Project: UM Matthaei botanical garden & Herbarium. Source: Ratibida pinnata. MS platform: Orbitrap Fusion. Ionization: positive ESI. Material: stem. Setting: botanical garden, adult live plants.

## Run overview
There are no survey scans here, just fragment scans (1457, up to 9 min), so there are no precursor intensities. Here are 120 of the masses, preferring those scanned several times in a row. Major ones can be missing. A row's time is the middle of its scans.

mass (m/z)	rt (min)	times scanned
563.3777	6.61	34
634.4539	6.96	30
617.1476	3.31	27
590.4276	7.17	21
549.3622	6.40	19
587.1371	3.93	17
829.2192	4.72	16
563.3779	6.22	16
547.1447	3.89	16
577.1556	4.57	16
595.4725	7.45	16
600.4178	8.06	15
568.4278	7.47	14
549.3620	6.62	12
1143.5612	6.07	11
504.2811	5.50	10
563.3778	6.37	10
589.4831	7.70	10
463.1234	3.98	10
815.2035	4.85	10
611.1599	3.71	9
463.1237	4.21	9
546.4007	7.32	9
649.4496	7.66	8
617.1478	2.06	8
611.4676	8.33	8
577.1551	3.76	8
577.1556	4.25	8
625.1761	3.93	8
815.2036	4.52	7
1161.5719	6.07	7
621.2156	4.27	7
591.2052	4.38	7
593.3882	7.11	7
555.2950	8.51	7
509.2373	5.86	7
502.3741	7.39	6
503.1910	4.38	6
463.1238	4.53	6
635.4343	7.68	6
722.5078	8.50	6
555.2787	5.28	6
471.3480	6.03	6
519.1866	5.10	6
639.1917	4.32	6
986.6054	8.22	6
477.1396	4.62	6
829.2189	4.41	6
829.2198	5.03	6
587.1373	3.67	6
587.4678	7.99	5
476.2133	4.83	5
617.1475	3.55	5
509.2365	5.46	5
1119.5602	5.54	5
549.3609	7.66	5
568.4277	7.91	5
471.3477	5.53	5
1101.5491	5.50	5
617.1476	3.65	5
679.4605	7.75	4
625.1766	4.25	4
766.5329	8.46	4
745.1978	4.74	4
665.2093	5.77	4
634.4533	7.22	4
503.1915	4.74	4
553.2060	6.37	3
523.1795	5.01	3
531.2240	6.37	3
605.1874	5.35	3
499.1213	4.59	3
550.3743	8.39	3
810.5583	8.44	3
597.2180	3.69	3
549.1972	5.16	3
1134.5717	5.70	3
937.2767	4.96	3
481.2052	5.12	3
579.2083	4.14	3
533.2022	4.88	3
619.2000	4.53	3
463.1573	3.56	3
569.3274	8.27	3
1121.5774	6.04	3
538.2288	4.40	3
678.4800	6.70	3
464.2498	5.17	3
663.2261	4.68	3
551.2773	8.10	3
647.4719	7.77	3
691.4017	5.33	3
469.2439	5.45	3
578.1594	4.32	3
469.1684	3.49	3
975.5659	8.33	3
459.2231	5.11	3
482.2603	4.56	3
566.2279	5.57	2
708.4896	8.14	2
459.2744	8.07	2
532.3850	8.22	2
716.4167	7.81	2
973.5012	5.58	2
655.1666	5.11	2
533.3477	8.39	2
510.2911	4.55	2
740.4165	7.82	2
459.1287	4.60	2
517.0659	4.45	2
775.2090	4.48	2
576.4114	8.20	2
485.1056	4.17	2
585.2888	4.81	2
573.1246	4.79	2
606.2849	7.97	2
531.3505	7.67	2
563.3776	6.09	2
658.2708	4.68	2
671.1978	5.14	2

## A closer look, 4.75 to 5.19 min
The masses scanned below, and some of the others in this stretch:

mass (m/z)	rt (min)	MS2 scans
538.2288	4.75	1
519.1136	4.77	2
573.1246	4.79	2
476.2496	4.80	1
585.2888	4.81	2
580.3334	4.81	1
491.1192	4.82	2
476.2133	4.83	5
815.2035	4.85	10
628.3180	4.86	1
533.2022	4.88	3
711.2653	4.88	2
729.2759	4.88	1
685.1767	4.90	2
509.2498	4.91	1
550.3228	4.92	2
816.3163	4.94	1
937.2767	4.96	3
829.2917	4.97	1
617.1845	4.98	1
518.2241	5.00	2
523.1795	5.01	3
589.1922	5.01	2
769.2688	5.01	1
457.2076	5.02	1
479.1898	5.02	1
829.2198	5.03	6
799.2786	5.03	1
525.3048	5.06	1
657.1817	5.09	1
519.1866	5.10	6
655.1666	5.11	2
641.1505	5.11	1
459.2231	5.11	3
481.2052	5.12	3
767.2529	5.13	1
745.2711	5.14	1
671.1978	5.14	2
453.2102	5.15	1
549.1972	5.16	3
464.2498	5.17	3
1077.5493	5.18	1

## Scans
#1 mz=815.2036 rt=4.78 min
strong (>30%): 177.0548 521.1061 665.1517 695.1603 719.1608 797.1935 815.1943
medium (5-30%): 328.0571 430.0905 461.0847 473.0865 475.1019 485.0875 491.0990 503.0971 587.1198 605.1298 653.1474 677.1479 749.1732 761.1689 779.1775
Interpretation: Neutral losses: H2O to 797.1935, C12H20O10 to 491.0990. Formula: undetermined. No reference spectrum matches.

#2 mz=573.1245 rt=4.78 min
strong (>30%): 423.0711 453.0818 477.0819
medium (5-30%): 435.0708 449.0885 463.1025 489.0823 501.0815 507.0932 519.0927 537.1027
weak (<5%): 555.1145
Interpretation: Composition C27H25O14+; not identified further.
Peak assignments: 423.0711: C22H15O9+; 435.0708: C23H15O9+; 449.0885: C24H17O9+; 453.0818: C23H17O10+; 463.1025: C25H19O9+; 477.0819: C25H17O10+; 489.0823: C26H17O10+; 501.0815: C27H17O10+; 507.0932: C26H19O11+; 519.0927: C27H19O11+; 537.1027: C27H21O12+; 555.1145: C27H23O13+

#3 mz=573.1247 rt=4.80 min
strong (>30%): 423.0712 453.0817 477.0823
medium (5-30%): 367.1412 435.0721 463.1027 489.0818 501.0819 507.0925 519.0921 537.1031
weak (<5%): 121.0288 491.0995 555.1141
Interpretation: C27H25O14+; most likely C27H24O14 as [M+H]+. No structure assigned.
Peak assignments: 121.0288: C7H5O2+; 423.0712: C22H15O9+; 435.0721: C23H15O9+; 453.0817: C23H17O10+; 463.1027: C25H19O9+; 477.0823: C25H17O10+; 489.0818: C26H17O10+; 491.0995: C26H19O10+; 501.0819: C27H17O10+; 507.0925: C26H19O11+; 519.0921: C27H19O11+; 537.1031: C27H21O12+; 555.1141: C27H23O13+

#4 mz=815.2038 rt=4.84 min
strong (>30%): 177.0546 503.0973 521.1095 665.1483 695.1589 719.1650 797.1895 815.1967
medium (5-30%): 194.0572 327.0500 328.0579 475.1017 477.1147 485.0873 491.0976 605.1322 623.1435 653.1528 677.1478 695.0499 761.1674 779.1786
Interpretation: Neutral losses: C6H10O5 to 653.1528, C12H20O10 to 491.0976. Formula: undetermined. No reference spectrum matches.

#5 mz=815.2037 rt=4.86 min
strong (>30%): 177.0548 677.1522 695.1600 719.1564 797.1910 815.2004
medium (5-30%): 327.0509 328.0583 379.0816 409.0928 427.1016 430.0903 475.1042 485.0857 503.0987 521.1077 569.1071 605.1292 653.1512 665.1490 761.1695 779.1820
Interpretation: C38H39O20+; most likely C38H38O20 as [M+H]+. No structure assigned. This scan alone may not settle the call.
Peak assignments: 177.0548: C10H9O3+; 327.0509: C17H11O7+; 328.0583: C17H12O7+•; 379.0816: C21H15O7+; 409.0928: C22H17O8+; 427.1016: C22H19O9+; 430.0903: C21H18O10+•; 475.1042: C26H19O9+; 485.0857: C27H17O9+; 503.0987: C27H19O10+; 521.1077: C27H21O11+; 605.1292: C31H25O13+; 653.1512: C32H29O15+; 665.1490: C33H29O15+; 677.1522: C34H29O15+; 695.1600: C34H31O16+; 761.1695: C38H33O17+; 779.1820: C38H35O18+; 797.1910: C38H37O19+; 815.2004: C38H39O20+ (precursor)

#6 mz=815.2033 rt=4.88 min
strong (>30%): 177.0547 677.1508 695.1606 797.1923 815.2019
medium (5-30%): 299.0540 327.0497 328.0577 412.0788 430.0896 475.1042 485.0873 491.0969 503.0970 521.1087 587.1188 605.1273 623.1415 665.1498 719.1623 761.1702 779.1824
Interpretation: C38H39O20+; most likely C38H38O20 as [M+H]+. No structure assigned. This scan alone may not settle the call.
Peak assignments: 177.0547: C10H9O3+; 327.0497: C17H11O7+; 328.0577: C17H12O7+•; 430.0896: C21H18O10+•; 475.1042: C26H19O9+; 485.0873: C27H17O9+; 491.0969: C26H19O10+; 503.0970: C27H19O10+; 521.1087: C27H21O11+; 587.1188: C31H23O12+; 623.1415: C31H27O14+; 665.1498: C33H29O15+; 677.1508: C34H29O15+; 695.1606: C34H31O16+; 719.1623: C36H31O16+; 761.1702: C38H33O17+; 779.1824: C38H35O18+; 797.1923: C38H37O19+; 815.2019: C38H39O20+ (precursor)

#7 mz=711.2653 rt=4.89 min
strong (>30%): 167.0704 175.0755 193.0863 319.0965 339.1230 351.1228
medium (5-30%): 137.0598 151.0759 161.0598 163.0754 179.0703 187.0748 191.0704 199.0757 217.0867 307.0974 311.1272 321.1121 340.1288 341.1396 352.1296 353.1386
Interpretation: Ion formula probably C37H43O14+.
Peak assignments: 137.0598: C8H9O2+; 151.0759: C9H11O2+; 161.0598: C10H9O2+; 163.0754: C10H11O2+; 167.0704: C9H11O3+; 175.0755: C11H11O2+; 179.0703: C10H11O3+; 187.0748: C12H11O2+; 191.0704: C11H11O3+; 193.0863: C11H13O3+; 199.0757: C13H11O2+; 217.0867: C13H13O3+; 307.0974: C19H15O4+; 311.1272: C19H19O4+; 319.0965: C20H15O4+; 321.1121: C20H17O4+; 339.1230: C20H19O5+; 341.1396: C20H21O5+; 351.1228: C21H19O5+; 352.1296: C21H20O5+•; 353.1386: C21H21O5+

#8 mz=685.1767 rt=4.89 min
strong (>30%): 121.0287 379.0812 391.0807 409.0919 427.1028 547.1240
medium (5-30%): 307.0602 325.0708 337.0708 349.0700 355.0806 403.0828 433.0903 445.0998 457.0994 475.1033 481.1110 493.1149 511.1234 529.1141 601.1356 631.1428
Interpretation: C33H33O16+; most likely C33H32O16 as [M+H]+. No structure assigned. Class: Flavonoids.
Peak assignments: 121.0287: C7H5O2+; 307.0602: C18H11O5+; 325.0708: C18H13O6+; 337.0708: C19H13O6+; 349.0700: C20H13O6+; 355.0806: C19H15O7+; 379.0812: C21H15O7+; 391.0807: C22H15O7+; 403.0828: C23H15O7+; 409.0919: C22H17O8+; 427.1028: C22H19O9+; 445.0998: C18H21O13+; 457.0994: C19H21O13+; 475.1033: C26H19O9+; 493.1149: C26H21O10+; 511.1234: C26H23O11+; 547.1240: C29H23O11+; 601.1356: C32H25O12+

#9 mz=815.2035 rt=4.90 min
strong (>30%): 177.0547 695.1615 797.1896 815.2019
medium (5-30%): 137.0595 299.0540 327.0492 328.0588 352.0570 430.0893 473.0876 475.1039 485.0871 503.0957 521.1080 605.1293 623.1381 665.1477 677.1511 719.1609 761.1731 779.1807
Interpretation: C38H39O20+; most likely C38H38O20 as [M+H]+. No structure assigned. This scan alone may not settle the call.
Peak assignments: 137.0595: C8H9O2+; 177.0547: C10H9O3+; 327.0492: C17H11O7+; 328.0588: C17H12O7+•; 430.0893: C21H18O10+•; 473.0876: C26H17O9+; 475.1039: C26H19O9+; 485.0871: C27H17O9+; 521.1080: C27H21O11+; 605.1293: C31H25O13+; 623.1381: C31H27O14+; 677.1511: C34H29O15+; 695.1615: C34H31O16+; 719.1609: C36H31O16+; 761.1731: C38H33O17+; 779.1807: C38H35O18+; 815.2019: C38H39O20+ (precursor)

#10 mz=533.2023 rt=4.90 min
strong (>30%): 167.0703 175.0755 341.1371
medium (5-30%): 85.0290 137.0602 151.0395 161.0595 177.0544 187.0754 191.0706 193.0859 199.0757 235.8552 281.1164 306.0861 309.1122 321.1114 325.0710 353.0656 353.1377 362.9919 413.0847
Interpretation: [M+H-H2O]+ of C27H34O12; a weak lead is COc1cc(C2Oc3c(OC)cc(C=CCO)cc3C2COC2OC(CO)C(O)C(O)C2O)cc(OC)c1O or something close to it. Class: 2-arylbenzofuran flavonoids.
Peak assignments: 85.0290: C4H5O2+; 137.0602: C8H9O2+; 151.0395: C8H7O3+; 161.0595: C10H9O2+; 167.0703: C9H11O3+; 175.0755: C11H11O2+; 177.0544: C10H9O3+; 187.0754: C12H11O2+; 191.0706: C11H11O3+; 193.0859: C11H13O3+; 199.0757: C13H11O2+; 309.1122: C19H17O4+; 321.1114: C20H17O4+; 325.0710: C18H13O6+; 353.1377: C21H21O5+

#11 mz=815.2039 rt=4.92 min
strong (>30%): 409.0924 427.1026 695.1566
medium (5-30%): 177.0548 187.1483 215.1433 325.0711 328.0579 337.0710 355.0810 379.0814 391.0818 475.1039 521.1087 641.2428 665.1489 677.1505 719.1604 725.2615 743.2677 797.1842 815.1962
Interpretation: C38H39O20+; most likely C38H38O20 as [M+H]+. No structure assigned. Class: Flavonoids.
Peak assignments: 177.0548: C10H9O3+; 187.1483: C14H19+; 215.1433: C15H19O+; 325.0711: C18H13O6+; 328.0579: C17H12O7+•; 337.0710: C19H13O6+; 355.0810: C19H15O7+; 379.0814: C21H15O7+; 391.0818: C22H15O7+; 409.0924: C22H17O8+; 427.1026: C22H19O9+; 475.1039: C26H19O9+; 521.1087: C27H21O11+; 665.1489: C33H29O15+; 677.1505: C34H29O15+; 719.1604: C36H31O16+; 815.1962: C38H39O20+ (precursor)

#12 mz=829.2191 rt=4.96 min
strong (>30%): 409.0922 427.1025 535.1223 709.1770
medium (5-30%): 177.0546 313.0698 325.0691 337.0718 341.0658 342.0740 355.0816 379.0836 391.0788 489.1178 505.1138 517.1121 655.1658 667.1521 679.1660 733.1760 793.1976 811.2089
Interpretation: C39H41O20+; most likely C39H40O20 as [M+H]+. No structure assigned. Class: Flavonoids.
Peak assignments: 177.0546: C10H9O3+; 337.0718: C19H13O6+; 341.0658: C18H13O7+; 342.0740: C18H14O7+•; 355.0816: C19H15O7+; 409.0922: C22H17O8+; 427.1025: C22H19O9+; 489.1178: C27H21O9+; 505.1138: C27H21O10+; 517.1121: C28H21O10+; 535.1223: C28H23O11+; 655.1658: C32H31O15+; 667.1521: C29H31O18+; 679.1660: C34H31O15+; 709.1770: C35H33O16+; 733.1760: C37H33O16+; 793.1976: C39H37O18+; 811.2089: C39H39O19+

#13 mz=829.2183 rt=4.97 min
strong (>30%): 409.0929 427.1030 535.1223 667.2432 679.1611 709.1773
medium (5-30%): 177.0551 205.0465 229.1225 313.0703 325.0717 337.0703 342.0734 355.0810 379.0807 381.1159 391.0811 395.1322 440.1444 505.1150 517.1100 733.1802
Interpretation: C39H41O20+; most likely C39H40O20 as [M+H]+. No structure assigned. Class: Flavonoids.
Peak assignments: 177.0551: C10H9O3+; 229.1225: C15H17O2+; 313.0703: C17H13O6+; 325.0717: C18H13O6+; 337.0703: C19H13O6+; 342.0734: C18H14O7+•; 355.0810: C19H15O7+; 379.0807: C21H15O7+; 391.0811: C22H15O7+; 409.0929: C22H17O8+; 427.1030: C22H19O9+; 505.1150: C27H21O10+; 535.1223: C28H23O11+; 709.1773: C35H33O16+

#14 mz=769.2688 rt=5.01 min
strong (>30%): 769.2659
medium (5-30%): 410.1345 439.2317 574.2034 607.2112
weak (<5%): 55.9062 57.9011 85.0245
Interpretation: Composition C37H46NaO16+; not identified further. This scan alone may not settle the call.
Peak assignments: 410.1345: C21H23NaO7+•; 769.2659: C37H46NaO16+ (precursor)

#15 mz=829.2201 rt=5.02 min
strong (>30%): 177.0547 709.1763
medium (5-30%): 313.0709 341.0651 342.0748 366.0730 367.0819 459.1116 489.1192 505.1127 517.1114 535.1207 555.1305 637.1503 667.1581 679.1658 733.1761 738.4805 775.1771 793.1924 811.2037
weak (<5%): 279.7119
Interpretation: C39H41O20+; most likely C39H40O20 as [M+H]+. No structure assigned.
Peak assignments: 177.0547: C10H9O3+; 313.0709: C17H13O6+; 341.0651: C18H13O7+; 342.0748: C18H14O7+•; 367.0819: C20H15O7+; 489.1192: C27H21O9+; 505.1127: C27H21O10+; 555.1305: C31H23O10+; 679.1658: C34H31O15+; 709.1763: C35H33O16+; 733.1761: C37H33O16+

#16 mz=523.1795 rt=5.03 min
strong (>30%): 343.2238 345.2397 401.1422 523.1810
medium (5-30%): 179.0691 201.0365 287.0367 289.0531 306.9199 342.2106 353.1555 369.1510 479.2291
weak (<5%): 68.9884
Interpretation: Ion formula probably C23H32NaO12+.

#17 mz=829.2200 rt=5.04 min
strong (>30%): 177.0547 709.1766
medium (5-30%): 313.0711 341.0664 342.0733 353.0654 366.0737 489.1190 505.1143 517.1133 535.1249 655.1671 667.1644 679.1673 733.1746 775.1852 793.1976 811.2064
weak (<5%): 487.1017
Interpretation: C39H41O20+; most likely C39H40O20 as [M+H]+. No structure assigned.
Peak assignments: 177.0547: C10H9O3+; 313.0711: C17H13O6+; 341.0664: C18H13O7+; 342.0733: C18H14O7+•; 353.0654: C19H13O7+; 487.1017: C27H19O9+; 489.1190: C27H21O9+; 505.1143: C27H21O10+; 517.1133: C28H21O10+; 535.1249: C28H23O11+; 655.1671: C32H31O15+; 667.1644: C33H31O15+; 679.1673: C34H31O15+; 709.1766: C35H33O16+; 733.1746: C37H33O16+; 775.1852: C39H35O17+; 793.1976: C39H37O18+; 811.2064: C39H39O19+

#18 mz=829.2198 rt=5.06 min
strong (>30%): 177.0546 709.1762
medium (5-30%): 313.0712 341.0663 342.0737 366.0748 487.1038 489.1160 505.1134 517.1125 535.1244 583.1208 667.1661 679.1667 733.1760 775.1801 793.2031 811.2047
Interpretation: C39H41O20+; most likely C39H40O20 as [M+H]+. No structure assigned.
Peak assignments: 177.0546: C10H9O3+; 313.0712: C17H13O6+; 341.0663: C18H13O7+; 342.0737: C18H14O7+•; 487.1038: C27H19O9+; 505.1134: C27H21O10+; 517.1125: C28H21O10+; 535.1244: C28H23O11+; 667.1661: C33H31O15+; 679.1667: C34H31O15+; 709.1762: C35H33O16+; 733.1760: C37H33O16+

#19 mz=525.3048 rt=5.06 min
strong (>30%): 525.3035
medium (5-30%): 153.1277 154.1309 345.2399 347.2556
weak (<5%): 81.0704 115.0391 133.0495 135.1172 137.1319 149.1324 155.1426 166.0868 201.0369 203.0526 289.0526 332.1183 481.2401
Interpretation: C26H46NaO9+; most likely C26H46O9 as [M+Na]+. No structure assigned.
Peak assignments: 81.0704: C6H9+; 115.0391: C5H7O3+; 133.0495: C5H9O4+; 135.1172: C10H15+; 137.1319: C10H17+; 149.1324: C11H17+; 153.1277: C10H17O+; 155.1426: C10H19O+; 201.0369: C6H10NaO6+; 203.0526: C6H12NaO6+; 289.0526: C9H14NaO9+; 345.2399: C20H34NaO3+; 347.2556: C20H36NaO3+; 481.2401: C23H38NaO9+; 525.3035: C26H46NaO9+ (precursor)

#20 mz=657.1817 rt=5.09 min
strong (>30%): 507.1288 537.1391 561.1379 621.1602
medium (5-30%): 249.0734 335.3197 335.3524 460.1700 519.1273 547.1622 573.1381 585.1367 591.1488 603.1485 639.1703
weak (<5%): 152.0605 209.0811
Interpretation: Ion formula probably C32H33O15+.
Peak assignments: 209.0811: C11H13O4+; 507.1288: C27H23O10+; 519.1273: C28H23O10+; 537.1391: C28H25O11+; 547.1622: C30H27O10+; 561.1379: C30H25O11+; 573.1381: C31H25O11+; 591.1488: C31H27O12+; 603.1485: C32H27O12+; 621.1602: C32H29O13+; 639.1703: C32H31O14+

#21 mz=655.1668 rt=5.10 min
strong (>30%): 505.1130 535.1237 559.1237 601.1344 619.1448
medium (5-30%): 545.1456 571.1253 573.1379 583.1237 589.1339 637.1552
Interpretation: Ion formula probably C32H31O15+.
Peak assignments: 505.1130: C27H21O10+; 535.1237: C28H23O11+; 545.1456: C30H25O10+; 559.1237: C30H23O11+; 571.1253: C31H23O11+; 573.1379: C31H25O11+; 583.1237: C32H23O11+; 589.1339: C31H25O12+; 601.1344: C32H25O12+; 619.1448: C32H27O13+; 637.1552: C32H29O14+

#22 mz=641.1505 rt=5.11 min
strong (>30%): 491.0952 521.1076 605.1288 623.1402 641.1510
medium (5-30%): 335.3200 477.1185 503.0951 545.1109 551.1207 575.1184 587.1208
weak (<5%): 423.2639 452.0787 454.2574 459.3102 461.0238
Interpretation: C31H29O15+; most likely C31H28O15 as [M+H]+. No structure assigned.
Peak assignments: 477.1185: C26H21O9+; 521.1076: C27H21O11+; 551.1207: C28H23O12+; 575.1184: C30H23O12+; 587.1208: C31H23O12+; 605.1288: C31H25O13+; 623.1402: C31H27O14+; 641.1510: C31H29O15+ (precursor)

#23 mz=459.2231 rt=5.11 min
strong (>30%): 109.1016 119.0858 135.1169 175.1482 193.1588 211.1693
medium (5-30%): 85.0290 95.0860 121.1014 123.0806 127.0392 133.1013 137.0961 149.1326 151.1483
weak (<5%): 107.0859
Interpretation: [M+H]+ of C22H34O10; a weak lead is CC1=CC(=O)CC(C)(C)C1CCC(C)OC1OC(COC(=O)CC(=O)O)C(O)C(O)C1O or something close to it. Class: Fatty Acyls.
Peak assignments: 85.0290: C4H5O2+; 95.0860: C7H11+; 107.0859: C8H11+; 109.1016: C8H13+; 119.0858: C9H11+; 121.1014: C9H13+; 123.0806: C8H11O+; 127.0392: C6H7O3+; 133.1013: C10H13+; 135.1169: C10H15+; 137.0961: C9H13O+; 149.1326: C11H17+; 151.1483: C11H19+; 175.1482: C13H19+; 193.1588: C13H21O+; 211.1693: C13H23O2+

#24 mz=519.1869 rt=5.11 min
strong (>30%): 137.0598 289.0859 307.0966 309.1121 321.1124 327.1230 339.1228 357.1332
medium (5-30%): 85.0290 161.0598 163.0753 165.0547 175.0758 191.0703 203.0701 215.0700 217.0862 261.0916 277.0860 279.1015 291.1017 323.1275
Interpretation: Composition C26H31O11+; not identified further.
Peak assignments: 85.0290: C4H5O2+; 137.0598: C8H9O2+; 161.0598: C10H9O2+; 163.0753: C10H11O2+; 165.0547: C9H9O3+; 175.0758: C11H11O2+; 191.0703: C11H11O3+; 203.0701: C12H11O3+; 215.0700: C13H11O3+; 217.0862: C13H13O3+; 261.0916: C18H13O2+; 277.0860: C18H13O3+; 279.1015: C18H15O3+; 291.1017: C19H15O3+; 307.0966: C19H15O4+; 309.1121: C19H17O4+; 321.1124: C20H17O4+; 323.1275: C20H19O4+; 327.1230: C19H19O5+; 339.1228: C20H19O5+; 357.1332: C20H21O6+

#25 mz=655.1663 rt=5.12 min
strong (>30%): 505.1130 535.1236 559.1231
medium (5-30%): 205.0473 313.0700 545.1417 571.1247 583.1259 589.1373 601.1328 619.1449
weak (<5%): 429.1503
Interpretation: C32H31O15+; most likely C32H30O15 as [M+H]+. No structure assigned.
Peak assignments: 313.0700: C17H13O6+; 429.1503: C30H21O3+; 505.1130: C27H21O10+; 535.1236: C28H23O11+; 559.1231: C30H23O11+; 571.1247: C31H23O11+; 583.1259: C32H23O11+; 601.1328: C32H25O12+; 619.1449: C32H27O13+

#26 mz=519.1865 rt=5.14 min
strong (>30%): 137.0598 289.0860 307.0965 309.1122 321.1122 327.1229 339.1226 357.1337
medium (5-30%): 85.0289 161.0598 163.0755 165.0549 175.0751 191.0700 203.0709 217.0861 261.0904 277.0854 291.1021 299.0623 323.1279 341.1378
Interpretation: Composition C26H31O11+; not identified further.
Peak assignments: 85.0289: C4H5O2+; 137.0598: C8H9O2+; 161.0598: C10H9O2+; 163.0755: C10H11O2+; 165.0549: C9H9O3+; 175.0751: C11H11O2+; 191.0700: C11H11O3+; 203.0709: C12H11O3+; 217.0861: C13H13O3+; 261.0904: C18H13O2+; 277.0854: C18H13O3+; 291.1021: C19H15O3+; 299.0623: C9H15O11+; 307.0965: C19H15O4+; 309.1122: C19H17O4+; 321.1122: C20H17O4+; 323.1279: C20H19O4+; 327.1229: C19H19O5+; 339.1226: C20H19O5+; 341.1378: C20H21O5+; 357.1337: C20H21O6+

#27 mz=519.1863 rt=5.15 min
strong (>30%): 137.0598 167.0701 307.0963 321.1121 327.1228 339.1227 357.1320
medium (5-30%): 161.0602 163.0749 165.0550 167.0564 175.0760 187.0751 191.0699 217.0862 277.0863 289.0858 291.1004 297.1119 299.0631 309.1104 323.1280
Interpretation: Composition C26H31O11+; not identified further.
Peak assignments: 137.0598: C8H9O2+; 161.0602: C10H9O2+; 163.0749: C10H11O2+; 165.0550: C9H9O3+; 167.0701: C9H11O3+; 175.0760: C11H11O2+; 187.0751: C12H11O2+; 191.0699: C11H11O3+; 217.0862: C13H13O3+; 277.0863: C18H13O3+; 297.1119: C18H17O4+; 307.0963: C19H15O4+; 321.1121: C20H17O4+; 323.1280: C20H19O4+; 327.1228: C19H19O5+; 339.1227: C20H19O5+

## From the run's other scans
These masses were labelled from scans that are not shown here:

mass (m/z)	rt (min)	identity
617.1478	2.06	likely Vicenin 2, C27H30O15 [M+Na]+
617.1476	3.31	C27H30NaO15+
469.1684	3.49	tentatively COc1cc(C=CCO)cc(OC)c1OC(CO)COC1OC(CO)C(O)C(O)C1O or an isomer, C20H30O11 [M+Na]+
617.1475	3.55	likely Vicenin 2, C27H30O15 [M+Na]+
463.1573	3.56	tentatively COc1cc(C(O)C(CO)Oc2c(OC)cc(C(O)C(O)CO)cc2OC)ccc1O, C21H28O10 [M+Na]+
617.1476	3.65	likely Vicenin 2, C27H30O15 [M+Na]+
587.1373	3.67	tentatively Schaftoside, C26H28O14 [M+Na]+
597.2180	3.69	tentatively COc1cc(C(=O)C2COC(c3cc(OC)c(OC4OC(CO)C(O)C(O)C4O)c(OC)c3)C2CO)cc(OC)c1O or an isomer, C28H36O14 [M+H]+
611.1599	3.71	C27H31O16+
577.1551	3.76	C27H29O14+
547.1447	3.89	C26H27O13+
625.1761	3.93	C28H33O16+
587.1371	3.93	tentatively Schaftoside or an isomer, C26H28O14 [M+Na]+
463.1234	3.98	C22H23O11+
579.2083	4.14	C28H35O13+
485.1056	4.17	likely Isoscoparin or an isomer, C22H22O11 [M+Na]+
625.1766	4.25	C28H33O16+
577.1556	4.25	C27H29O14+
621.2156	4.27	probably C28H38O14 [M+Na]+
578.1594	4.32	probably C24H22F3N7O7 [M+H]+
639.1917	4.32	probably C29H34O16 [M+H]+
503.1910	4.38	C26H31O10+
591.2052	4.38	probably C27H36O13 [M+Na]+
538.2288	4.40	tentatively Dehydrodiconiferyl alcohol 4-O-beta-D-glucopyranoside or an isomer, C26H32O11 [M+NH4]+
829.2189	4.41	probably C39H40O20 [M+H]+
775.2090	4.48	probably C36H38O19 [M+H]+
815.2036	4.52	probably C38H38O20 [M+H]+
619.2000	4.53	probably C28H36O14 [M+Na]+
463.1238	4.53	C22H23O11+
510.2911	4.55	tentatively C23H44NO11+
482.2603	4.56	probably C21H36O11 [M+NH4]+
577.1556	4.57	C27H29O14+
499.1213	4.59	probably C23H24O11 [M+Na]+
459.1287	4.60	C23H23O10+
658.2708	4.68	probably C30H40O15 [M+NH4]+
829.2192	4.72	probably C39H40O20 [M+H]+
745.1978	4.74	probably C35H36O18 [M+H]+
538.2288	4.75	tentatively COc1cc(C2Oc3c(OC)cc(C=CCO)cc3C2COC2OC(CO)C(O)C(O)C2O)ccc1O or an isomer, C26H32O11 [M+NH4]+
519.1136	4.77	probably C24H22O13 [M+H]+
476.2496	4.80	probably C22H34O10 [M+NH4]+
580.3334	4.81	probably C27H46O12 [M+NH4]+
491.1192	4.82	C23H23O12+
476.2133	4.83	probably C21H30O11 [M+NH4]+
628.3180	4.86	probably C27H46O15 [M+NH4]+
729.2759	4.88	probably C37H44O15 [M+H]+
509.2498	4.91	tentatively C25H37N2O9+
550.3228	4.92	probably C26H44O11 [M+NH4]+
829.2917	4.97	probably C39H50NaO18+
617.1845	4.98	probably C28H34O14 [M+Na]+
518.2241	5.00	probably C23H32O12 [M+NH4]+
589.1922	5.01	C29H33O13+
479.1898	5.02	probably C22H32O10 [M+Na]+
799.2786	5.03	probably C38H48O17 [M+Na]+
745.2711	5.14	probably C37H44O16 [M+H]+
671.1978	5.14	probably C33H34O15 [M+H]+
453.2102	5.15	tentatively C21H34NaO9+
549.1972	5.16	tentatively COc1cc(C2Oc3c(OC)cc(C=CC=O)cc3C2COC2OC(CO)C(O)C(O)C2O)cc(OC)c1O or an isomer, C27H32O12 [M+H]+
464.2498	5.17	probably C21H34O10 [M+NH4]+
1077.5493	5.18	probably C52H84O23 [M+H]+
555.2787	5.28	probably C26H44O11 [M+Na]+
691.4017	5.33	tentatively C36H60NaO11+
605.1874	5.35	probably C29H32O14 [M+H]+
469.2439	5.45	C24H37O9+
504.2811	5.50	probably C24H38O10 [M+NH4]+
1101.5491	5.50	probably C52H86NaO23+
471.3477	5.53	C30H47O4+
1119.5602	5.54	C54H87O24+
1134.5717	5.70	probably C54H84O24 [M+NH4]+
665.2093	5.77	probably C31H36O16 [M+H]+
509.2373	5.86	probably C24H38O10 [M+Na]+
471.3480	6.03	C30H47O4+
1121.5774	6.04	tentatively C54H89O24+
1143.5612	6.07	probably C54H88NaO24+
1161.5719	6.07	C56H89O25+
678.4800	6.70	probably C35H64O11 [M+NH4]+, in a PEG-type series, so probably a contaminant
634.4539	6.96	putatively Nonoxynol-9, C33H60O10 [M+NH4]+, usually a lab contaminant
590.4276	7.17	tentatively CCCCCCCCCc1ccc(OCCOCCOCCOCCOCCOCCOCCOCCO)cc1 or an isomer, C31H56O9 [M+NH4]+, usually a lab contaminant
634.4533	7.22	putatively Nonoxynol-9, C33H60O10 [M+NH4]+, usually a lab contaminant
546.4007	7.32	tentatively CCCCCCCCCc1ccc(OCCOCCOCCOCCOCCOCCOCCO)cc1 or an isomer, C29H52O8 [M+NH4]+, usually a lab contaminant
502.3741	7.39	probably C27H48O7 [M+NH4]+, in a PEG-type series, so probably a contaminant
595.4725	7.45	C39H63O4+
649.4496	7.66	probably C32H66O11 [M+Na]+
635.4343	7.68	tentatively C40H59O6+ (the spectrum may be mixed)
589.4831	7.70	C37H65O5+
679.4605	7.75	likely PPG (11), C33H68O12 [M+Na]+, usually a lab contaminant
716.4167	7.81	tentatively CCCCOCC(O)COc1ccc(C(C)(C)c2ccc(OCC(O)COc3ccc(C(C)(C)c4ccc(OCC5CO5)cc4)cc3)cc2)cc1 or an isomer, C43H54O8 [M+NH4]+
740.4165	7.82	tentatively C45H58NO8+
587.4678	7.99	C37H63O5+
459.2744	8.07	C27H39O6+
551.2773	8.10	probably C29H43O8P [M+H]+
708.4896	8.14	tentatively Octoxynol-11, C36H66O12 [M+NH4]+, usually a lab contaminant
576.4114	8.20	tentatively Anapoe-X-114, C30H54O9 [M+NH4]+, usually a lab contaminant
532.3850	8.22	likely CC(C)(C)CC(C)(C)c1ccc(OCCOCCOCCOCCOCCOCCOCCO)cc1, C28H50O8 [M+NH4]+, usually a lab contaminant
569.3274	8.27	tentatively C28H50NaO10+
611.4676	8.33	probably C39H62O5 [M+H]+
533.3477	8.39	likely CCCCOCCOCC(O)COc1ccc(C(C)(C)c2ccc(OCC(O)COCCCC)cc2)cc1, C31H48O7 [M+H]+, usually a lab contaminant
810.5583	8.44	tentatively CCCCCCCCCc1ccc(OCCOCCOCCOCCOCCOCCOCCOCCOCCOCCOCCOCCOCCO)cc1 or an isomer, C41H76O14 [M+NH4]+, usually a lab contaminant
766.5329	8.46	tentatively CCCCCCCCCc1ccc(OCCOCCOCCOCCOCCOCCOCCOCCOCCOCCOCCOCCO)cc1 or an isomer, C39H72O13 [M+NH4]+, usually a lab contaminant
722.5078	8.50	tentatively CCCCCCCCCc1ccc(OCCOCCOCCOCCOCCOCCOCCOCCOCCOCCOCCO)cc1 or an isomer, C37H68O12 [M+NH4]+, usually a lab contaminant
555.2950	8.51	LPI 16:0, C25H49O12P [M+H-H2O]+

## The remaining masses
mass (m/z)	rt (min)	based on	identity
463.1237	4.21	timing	probably [M+H]+ of the molecule that gives 485.1056 (likely Isoscoparin or an isomer)
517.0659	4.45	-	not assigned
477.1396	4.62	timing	probably [M+H]+ of the molecule that gives 499.1213 (C23H24O11)
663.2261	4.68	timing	probably [M+Na]+ of the molecule that gives 658.2708 (C30H40O15)
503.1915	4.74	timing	probably [M+H-H2O]+ of the molecule that gives 538.2288 (C26H32O11)
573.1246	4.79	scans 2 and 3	probably C27H24O14 [M+H]+
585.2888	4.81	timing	probably [M+Na]+ of the molecule that gives 580.3334 (C27H46O12)
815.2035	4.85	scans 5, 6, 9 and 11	probably C38H38O20 [M+H]+
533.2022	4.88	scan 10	tentatively COc1cc(C2Oc3c(OC)cc(C=CCO)cc3C2COC2OC(CO)C(O)C(O)C2O)cc(OC)c1O or an isomer, C27H34O12 [M+H-H2O]+
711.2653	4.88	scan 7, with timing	probably [M+H-H2O]+ of the molecule that gives 729.2759 (C37H44O15)
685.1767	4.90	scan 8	probably C33H32O16 [M+H]+
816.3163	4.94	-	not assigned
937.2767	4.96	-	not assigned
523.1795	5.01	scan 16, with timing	probably [M+Na]+ of the molecule that gives 518.2241 (C23H32O12)
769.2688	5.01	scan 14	probably C37H46NaO16+
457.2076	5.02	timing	probably [M+H]+ of the molecule that gives 479.1898 (C22H32O10)
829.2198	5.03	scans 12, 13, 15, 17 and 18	probably C39H40O20 [M+H]+
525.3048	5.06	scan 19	probably C26H46O9 [M+Na]+
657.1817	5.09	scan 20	tentatively C32H33O15+
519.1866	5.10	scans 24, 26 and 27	C26H31O11+
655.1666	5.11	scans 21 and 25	probably C32H30O15 [M+H]+
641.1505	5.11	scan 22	probably C31H28O15 [M+H]+
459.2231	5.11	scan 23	tentatively CC1=CC(=O)CC(C)(C)C1CCC(C)OC1OC(COC(=O)CC(=O)O)C(O)C(O)C1O or an isomer, C22H34O10 [M+H]+
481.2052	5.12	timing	probably [M+Na]+ of the molecule that gives 459.2231 (C22H34O10)
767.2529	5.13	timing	probably [M+Na]+ of the molecule that gives 745.2711 (C37H44O16)
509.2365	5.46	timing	probably [M+Na]+ of the molecule that gives 504.2811 (C24H38O10)
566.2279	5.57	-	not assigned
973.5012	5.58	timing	probably [2M+H]+ of the molecule that gives 504.2811 (C24H38O10)
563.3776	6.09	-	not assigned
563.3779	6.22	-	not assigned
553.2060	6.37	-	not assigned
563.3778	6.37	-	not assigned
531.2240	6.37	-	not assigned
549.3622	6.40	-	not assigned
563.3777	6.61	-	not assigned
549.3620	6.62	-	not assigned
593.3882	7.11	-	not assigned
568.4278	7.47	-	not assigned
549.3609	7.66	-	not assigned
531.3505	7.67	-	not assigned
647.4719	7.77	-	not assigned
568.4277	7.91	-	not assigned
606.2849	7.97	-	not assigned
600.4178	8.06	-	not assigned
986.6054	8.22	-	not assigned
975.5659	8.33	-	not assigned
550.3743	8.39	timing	probably [M+NH4]+ of the molecule that gives 533.3477 (C31H48O7), usually a lab contaminant

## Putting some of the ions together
- At 4.17 min, 2 masses probably come from one molecule, likely Isoscoparin or an isomer (C22H22O11): 485.1056 [M+Na]+ and 463.1237 [M+H]+.
- At 4.59 min, 2 masses probably come from one molecule, C23H24O11: 499.1213 [M+Na]+ and 477.1396 [M+H]+.
- At 4.68 min, 2 masses probably come from one molecule, C30H40O15: 658.2708 [M+NH4]+ and 663.2261 [M+Na]+.
- At 4.75 min, 2 masses probably come from one molecule, tentatively COc1cc(C2Oc3c(OC)cc(C=CCO)cc3C2COC2OC(CO)C(O)C(O)C2O)ccc1O or an isomer (C26H32O11): 538.2288 [M+NH4]+ and 503.1915 [M+H-H2O]+.
- At 4.81 min, 2 masses probably come from one molecule, C27H46O12: 580.3334 [M+NH4]+ and 585.2888 [M+Na]+.
- At 4.88 min, 2 masses probably come from one molecule, C37H44O15: 729.2759 [M+H]+ and 711.2653 [M+H-H2O]+.
- At 5.00 min, 2 masses probably come from one molecule, C23H32O12: 518.2241 [M+NH4]+ and 523.1795 [M+Na]+.
- At 5.02 min, 2 masses probably come from one molecule, C22H32O10: 479.1898 [M+Na]+ and 457.2076 [M+H]+.
- At 5.11 min, 2 masses probably come from one molecule, tentatively CC1=CC(=O)CC(C)(C)C1CCC(C)OC1OC(COC(=O)CC(=O)O)C(O)C(O)C1O or an isomer (C22H34O10): 459.2231 [M+H]+ and 481.2052 [M+Na]+.
- At 5.14 min, 2 masses probably come from one molecule, C37H44O16: 745.2711 [M+H]+ and 767.2529 [M+Na]+.
- At 5.50 min, 3 masses probably come from one molecule, C24H38O10: 504.2811 [M+NH4]+, 509.2365 [M+Na]+ and 973.5012 [2M+H]+.
- At 8.39 min, 2 masses probably come from one molecule, likely CCCCOCCOCC(O)COc1ccc(C(C)(C)c2ccc(OCC(O)COCCCC)cc2)cc1 (C31H48O7), usually a lab contaminant: 533.3477 [M+H]+ and 550.3743 [M+NH4]+.